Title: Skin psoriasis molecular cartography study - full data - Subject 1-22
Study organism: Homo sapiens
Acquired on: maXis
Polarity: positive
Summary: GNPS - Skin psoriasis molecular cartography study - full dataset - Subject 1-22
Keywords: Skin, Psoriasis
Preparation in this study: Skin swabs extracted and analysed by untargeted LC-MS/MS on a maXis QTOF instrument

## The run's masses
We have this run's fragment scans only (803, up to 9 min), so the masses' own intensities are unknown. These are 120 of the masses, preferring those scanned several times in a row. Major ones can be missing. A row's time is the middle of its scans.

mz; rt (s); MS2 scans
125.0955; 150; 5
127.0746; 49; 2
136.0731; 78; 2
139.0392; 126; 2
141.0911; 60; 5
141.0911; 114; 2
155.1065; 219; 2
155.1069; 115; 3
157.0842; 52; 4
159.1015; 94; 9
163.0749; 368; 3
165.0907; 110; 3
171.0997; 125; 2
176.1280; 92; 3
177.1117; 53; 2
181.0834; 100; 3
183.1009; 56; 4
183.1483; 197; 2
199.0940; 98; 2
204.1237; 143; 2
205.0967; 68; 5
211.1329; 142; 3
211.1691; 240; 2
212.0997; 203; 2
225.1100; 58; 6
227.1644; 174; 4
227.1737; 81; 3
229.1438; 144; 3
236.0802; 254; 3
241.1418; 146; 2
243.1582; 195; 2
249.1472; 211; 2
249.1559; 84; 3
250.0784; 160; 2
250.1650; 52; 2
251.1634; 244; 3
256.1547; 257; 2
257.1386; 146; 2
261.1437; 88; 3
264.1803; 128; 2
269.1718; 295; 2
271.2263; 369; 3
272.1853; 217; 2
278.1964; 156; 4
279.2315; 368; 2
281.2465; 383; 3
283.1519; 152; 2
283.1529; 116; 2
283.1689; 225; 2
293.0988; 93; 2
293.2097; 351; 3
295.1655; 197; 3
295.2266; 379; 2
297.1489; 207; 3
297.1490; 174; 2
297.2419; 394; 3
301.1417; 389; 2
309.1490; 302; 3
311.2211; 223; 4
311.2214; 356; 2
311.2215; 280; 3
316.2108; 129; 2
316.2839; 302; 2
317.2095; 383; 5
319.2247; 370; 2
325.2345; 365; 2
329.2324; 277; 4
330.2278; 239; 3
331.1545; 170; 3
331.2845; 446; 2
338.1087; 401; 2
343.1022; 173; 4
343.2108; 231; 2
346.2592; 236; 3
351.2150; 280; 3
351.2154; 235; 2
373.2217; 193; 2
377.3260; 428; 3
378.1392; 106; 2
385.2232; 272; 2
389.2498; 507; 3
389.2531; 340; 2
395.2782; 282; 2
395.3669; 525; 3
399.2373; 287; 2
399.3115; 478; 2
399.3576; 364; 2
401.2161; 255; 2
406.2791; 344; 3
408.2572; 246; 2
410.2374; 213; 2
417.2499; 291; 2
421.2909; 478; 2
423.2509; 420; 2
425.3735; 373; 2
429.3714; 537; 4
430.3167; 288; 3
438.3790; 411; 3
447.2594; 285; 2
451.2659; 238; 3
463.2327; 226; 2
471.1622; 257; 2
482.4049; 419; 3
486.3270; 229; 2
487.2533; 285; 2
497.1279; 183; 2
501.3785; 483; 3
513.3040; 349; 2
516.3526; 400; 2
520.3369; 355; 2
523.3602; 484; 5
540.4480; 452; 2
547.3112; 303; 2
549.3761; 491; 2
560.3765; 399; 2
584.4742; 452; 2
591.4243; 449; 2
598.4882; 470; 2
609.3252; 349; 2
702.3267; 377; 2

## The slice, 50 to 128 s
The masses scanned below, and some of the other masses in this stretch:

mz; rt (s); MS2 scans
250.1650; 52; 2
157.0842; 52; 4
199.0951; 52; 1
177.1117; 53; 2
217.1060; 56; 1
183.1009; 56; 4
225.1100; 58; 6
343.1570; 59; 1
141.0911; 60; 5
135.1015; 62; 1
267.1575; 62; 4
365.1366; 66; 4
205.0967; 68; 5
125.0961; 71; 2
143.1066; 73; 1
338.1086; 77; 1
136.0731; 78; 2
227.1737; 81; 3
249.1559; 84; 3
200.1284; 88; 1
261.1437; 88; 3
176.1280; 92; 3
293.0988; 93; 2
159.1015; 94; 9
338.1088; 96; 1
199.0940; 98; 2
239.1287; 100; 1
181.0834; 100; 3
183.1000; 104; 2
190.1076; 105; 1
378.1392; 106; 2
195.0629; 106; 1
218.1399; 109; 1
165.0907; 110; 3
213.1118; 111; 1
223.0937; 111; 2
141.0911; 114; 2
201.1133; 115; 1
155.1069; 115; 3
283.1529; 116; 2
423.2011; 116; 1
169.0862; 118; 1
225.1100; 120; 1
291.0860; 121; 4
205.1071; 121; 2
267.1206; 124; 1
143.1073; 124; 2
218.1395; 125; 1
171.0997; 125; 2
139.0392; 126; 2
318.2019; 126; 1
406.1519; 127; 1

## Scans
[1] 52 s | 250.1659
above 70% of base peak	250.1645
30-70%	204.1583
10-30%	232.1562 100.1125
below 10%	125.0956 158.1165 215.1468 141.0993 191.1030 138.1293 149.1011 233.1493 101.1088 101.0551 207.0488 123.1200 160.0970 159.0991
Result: Best ion formula, uncertain: C11H24NO5+. Estimated probability 0.61.
Assigned peaks:
250.1645: C11H24NO5+ precursor
204.1583: C10H22NO3+ (loss of CH2O2)
160.0970: C7H14NO3+ (loss of C4H10O2)
158.1165: C8H16NO2+ (loss of C3H8O3)
125.0956: C8H13O+
100.1125: C6H14N+

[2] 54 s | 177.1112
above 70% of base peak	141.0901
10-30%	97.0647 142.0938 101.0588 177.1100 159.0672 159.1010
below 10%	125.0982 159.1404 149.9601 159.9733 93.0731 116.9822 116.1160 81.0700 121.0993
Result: C8H17O4+; most likely C8H16O4 as [M+H]+. No structure assigned. This scan alone may not settle the call. Estimated probability 0.91.
Assigned peaks:
177.1100: C8H17O4+ precursor
159.1010: C8H15O3+ (loss of H2O)
141.0901: C8H13O2+ (loss of 2 H2O)
101.0588: C5H9O2+ (loss of C3H8O2)
97.0647: C6H9O+
Structure candidates for C8H16O4 [M+H]+, most likely first:
CC(O)C1(O)CCC(O)OC1C (in silico) (0.07)
2,3-Dihydropyrenophorolic acid, CC(O)CCC(O)CCC(=O)O (0.04)
none of these (0.89)

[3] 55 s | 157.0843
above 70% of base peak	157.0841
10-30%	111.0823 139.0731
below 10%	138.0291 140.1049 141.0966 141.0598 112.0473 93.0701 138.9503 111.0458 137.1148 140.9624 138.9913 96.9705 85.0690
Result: Best ion formula, uncertain: C6H14NaO3+. This scan alone may not settle the call.

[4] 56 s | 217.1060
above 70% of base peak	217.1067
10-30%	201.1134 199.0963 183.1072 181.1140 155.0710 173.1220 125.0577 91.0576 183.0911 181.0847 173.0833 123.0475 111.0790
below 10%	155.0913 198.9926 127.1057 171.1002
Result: Best ion formula, uncertain: C10H17O5+. This ion alone may not settle the call.

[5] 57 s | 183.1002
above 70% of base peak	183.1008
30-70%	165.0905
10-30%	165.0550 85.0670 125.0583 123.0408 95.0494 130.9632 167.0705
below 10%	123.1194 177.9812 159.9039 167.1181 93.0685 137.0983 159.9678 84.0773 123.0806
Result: Best ion formula, uncertain: C10H15O3+.

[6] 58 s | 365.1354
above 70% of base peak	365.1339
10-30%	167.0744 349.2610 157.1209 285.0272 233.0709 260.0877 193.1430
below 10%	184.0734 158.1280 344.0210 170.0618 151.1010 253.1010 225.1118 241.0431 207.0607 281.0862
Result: Fragments with one fitting formula: 158.1280 C7H16N3O+.

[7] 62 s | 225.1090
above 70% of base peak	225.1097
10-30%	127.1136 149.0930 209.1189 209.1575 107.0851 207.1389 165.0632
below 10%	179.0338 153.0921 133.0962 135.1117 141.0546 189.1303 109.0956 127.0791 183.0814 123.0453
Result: Best ion formula, uncertain: C10H18NaO4+. This scan alone may not settle the call.

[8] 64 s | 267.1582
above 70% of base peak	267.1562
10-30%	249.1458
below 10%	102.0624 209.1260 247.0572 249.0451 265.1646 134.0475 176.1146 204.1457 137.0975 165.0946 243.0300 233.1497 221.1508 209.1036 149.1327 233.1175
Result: Fragments with one fitting formula: 149.1327 C11H17+.

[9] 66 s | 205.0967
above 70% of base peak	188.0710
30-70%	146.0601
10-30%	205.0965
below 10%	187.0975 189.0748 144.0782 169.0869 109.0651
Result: Likely Tryptophan, NC(Cc1c[nH]c2ccccc12)C(=O)O (C11H12N2O2, [M+H]+). Estimated probability 0.72. Class: Indoles and derivatives. This scan alone may not settle the call.
Assigned peaks:
205.0965: C11H13N2O2+ precursor
188.0710: C11H10NO2+ (loss of NH3)
146.0601: C9H8NO+ (loss of C2H5NO)
109.0651: C7H9O+ (loss of C4H4N2O)
Structure candidates for C11H12N2O2 [M+H]+, most likely first:
Tryptophan, NC(Cc1c[nH]c2ccccc12)C(=O)O (0.72)
none of these (0.28)

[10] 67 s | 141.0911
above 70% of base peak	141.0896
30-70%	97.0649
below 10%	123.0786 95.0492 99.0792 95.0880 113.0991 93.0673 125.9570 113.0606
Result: The ion is C8H13O2+. This scan alone may not settle the call. Estimated probability 0.96.
Assigned peaks:
141.0896: C8H13O2+ precursor
113.0606: C6H9O2+ (loss of C2H4)
99.0792: C6H11O+ (loss of C2H2O)
97.0649: C6H9O+ (loss of C2H4O)
95.0492: C6H7O+ (loss of C2H6O)

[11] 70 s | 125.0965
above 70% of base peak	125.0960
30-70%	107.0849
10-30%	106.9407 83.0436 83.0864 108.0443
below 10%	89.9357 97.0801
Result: C8H13O+; most likely C8H12O as [M+H]+. No structure assigned.

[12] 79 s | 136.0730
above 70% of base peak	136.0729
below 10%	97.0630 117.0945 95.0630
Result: C6H11NNaO+; most likely C6H11NO as [M+Na]+. No structure assigned. Estimated probability 0.83.
Assigned peaks:
136.0729: C6H11NNaO+ precursor
97.0630: C4H10NaO+ (loss of C2HN)
Structure candidates for C6H11NO [M+Na]+, most likely first:
N-acetylpyrrolidine, CC(=O)N1CCCC1 (0.15)
1-tert-butylaziridin-2-one, CC(C)(C)N1CC1=O (0.06)
1-isocyano-2-methoxy-2-methylpropane, [C-]#[N+]CC(C)(C)OC (0.04)
none of these (0.75)

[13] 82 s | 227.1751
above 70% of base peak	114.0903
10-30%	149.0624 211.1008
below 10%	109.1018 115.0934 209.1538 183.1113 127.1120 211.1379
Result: Comes out with scan 12, and the two masses fit one molecule, C6H11NO, as [M+Na]+ there and [2M+H]+ here. So this ion is probably C12H23N2O2+.
Assigned peaks:
183.1113: C9H15N2O2+ (loss of C3H8)
127.1120: C8H15O+
114.0903: C6H12NO+
109.1018: C8H13+

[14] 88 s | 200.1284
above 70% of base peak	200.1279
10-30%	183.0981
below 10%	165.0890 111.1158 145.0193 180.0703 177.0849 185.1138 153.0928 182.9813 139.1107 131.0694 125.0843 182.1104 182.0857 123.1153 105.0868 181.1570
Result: Best ion formula, uncertain: C10H18NO3+.

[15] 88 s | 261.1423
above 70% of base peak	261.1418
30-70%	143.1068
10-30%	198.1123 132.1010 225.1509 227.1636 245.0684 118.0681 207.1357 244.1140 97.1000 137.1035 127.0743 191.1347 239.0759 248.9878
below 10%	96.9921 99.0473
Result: Losses from the precursor: C5H7NO3 to 132.1010. Fragments with one fitting formula: 97.1000 C7H13+. Tentative formulas, best first: C11H21N2O5+ 0.45.

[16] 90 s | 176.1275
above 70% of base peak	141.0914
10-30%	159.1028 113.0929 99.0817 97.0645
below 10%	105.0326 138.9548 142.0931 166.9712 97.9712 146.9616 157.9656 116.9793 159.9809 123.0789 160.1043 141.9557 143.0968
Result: The ion is C8H18NO3+. This scan alone may not settle the call. Estimated probability 0.97.
Assigned peaks:
141.0914: C8H13O2+ (loss of H2O + NH3)
97.0645: C6H9O+

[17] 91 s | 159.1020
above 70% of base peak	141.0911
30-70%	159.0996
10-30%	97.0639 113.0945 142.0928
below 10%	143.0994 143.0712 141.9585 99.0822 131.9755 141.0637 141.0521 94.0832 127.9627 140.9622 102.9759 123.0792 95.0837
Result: C8H15O3+; most likely C8H14O3 as [M+H]+. No structure assigned. This scan alone may not settle the call. Estimated probability 0.89.
Assigned peaks:
159.0996: C8H15O3+ precursor
143.0712: C7H11O3+ (loss of CH4)
141.0911: C8H13O2+ (loss of H2O)
97.0639: C6H9O+ (loss of C2H6O2)

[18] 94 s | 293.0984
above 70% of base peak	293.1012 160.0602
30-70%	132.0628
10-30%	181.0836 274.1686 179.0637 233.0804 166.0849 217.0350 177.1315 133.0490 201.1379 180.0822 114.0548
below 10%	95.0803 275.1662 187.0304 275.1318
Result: Fragments with one fitting formula: 114.0548 C5H8NO2+.

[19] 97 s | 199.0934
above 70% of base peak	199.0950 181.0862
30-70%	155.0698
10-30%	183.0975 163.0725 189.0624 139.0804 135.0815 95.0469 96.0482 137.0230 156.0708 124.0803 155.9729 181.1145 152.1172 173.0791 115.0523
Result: Losses from the precursor: 2 H2O to 163.0725.

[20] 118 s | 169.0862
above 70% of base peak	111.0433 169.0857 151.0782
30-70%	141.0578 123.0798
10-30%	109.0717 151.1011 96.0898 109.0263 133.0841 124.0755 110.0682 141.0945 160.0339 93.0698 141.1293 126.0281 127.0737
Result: C9H13O3+; most likely C9H12O3 as [M+H]+. No structure assigned.

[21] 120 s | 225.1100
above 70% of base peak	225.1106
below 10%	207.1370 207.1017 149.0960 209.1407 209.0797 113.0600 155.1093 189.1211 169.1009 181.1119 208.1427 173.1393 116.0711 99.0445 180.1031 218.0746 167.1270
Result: Best ion formula, uncertain: C12H17O4+. The call may need more than this one scan.

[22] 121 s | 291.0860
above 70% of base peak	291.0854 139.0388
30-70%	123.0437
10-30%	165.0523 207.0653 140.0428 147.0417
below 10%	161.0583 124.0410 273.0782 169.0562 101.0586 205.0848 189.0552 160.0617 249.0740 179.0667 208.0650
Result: Tentatively epicatechin, Oc1cc(O)c2c(c1)OC(c1ccc(O)c(O)c1)C(O)C2 or a related isomer (C15H14O6, [M+H]+). This scan alone may not settle the call. Estimated probability 0.51.
Assigned peaks:
291.0854: C15H15O6+ precursor
249.0740: C13H13O5+ (loss of C2H2O)
207.0653: C11H11O4+ (loss of C4H4O2)
205.0848: C12H13O3+ (loss of C3H2O3)
189.0552: C11H9O3+
139.0388: C7H7O3+
123.0437: C7H7O2+
101.0586: C5H9O2+
Structure candidates for C15H14O6 [M+H]+, most likely first:
epicatechin, Oc1cc(O)c2c(c1)OC(c1ccc(O)c(O)c1)C(O)C2 (0.31)
2-(2,3-dihydroxyphenyl)-3,4-dihydro-2H-chromene-3,5,7-triol, Oc1cc(O)c2c(c1)OC(c1cccc(O)c1O)C(O)C2 (0.07)
none of these (0.62)

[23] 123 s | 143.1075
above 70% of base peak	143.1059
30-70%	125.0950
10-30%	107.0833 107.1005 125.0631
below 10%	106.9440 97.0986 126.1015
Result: Best ion formula, uncertain: C8H15O2+. This scan alone may not settle the call.

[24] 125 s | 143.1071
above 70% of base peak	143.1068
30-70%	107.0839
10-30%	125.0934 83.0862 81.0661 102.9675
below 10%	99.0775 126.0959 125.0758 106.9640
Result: C8H15O2+; most likely C8H14O2 as [M+H]+. No structure assigned.

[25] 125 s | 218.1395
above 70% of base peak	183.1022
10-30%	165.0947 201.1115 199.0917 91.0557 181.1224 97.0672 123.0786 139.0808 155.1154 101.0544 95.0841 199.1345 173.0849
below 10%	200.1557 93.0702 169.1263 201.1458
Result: The ion is C10H20NO4+.

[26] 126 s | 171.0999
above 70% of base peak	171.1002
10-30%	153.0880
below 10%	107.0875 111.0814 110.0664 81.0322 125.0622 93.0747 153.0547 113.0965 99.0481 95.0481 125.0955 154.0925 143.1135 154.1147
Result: Losses from the precursor: CH2O2 to 125.0955.

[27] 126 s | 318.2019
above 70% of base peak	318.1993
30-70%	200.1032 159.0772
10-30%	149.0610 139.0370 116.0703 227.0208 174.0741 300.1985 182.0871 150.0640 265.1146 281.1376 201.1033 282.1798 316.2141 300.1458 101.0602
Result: Losses from the precursor: 2 H2O to 282.1798. Fragments with one fitting formula: 116.0703 C5H10NO2+, 101.0602 C5H9O2+.

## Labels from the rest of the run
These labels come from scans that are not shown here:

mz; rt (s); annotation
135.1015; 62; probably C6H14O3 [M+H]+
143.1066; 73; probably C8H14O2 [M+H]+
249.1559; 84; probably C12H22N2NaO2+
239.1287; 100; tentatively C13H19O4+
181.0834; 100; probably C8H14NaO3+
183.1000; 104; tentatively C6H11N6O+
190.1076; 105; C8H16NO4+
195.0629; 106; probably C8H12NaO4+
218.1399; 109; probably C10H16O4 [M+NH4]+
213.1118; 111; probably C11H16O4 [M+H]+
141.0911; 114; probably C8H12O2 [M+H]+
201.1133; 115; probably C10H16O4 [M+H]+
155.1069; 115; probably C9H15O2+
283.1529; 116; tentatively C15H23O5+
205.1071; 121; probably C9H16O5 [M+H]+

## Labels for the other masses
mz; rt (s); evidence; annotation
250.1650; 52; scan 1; tentatively C11H24NO5+
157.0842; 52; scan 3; tentatively C6H14NaO3+
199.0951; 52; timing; probably [M+Na]+ of the molecule that gives 177.1117 (C8H16O4)
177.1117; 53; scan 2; probably C8H16O4 [M+H]+
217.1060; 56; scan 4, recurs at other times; tentatively C10H17O5+ (perhaps background, or a peak's tail)
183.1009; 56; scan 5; tentatively C10H15O3+
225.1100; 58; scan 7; tentatively C10H18NaO4+
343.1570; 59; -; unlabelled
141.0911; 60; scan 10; probably C8H13O2+
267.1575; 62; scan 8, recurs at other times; unlabelled (perhaps background, or a peak's tail)
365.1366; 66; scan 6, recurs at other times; unlabelled (perhaps background, or a peak's tail)
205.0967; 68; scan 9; likely Tryptophan, C11H12N2O2 [M+H]+
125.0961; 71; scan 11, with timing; probably [M+H-H2O]+ of the molecule that gives 143.1066 (C8H14O2)
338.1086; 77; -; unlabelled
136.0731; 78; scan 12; probably C6H11NO [M+Na]+
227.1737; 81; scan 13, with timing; probably [2M+H]+ of the molecule that gives 136.0731 (C6H11NO)
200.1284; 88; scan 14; tentatively C10H18NO3+
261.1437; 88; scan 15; unlabelled
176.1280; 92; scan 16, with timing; probably [M+NH4]+ of the molecule that gives 159.1015 (C8H14O3)
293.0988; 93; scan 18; unlabelled
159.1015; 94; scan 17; probably C8H14O3 [M+H]+
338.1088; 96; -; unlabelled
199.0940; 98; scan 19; unlabelled
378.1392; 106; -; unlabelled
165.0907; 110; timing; probably [M+H-2H2O]+ of the molecule that gives 218.1399 (C10H16O4)
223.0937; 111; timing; probably [M+Na]+ of the molecule that gives 201.1133 (C10H16O4)
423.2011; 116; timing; probably [2M+Na]+ of the molecule that gives 201.1133 (C10H16O4)
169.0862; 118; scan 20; probably C9H12O3 [M+H]+
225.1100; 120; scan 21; tentatively C12H17O4+
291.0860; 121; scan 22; tentatively epicatechin or an isomer, C15H14O6 [M+H]+
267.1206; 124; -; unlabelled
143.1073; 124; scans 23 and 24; probably C8H14O2 [M+H]+
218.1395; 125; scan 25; probably C10H20NO4+
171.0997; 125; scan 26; unlabelled
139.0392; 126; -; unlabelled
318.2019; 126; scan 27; unlabelled
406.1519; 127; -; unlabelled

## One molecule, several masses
- At 53 s, 2 masses probably come from one molecule, C8H16O4: 177.1117 [M+H]+ and 199.0951 [M+Na]+.
- At 73 s, 2 masses probably come from one molecule, C8H14O2: 143.1066 [M+H]+ and 125.0961 [M+H-H2O]+.
- At 78 s, 2 masses probably come from one molecule, C6H11NO: 136.0731 [M+Na]+ and 227.1737 [2M+H]+.
- At 94 s, 2 masses probably come from one molecule, C8H14O3: 159.1015 [M+H]+ and 176.1280 [M+NH4]+.
- At 109 s, 2 masses probably come from one molecule, C10H16O4: 218.1399 [M+NH4]+ and 165.0907 [M+H-2H2O]+.
- At 115 s, 3 masses probably come from one molecule, C10H16O4: 201.1133 [M+H]+, 223.0937 [M+Na]+ and 423.2011 [2M+Na]+.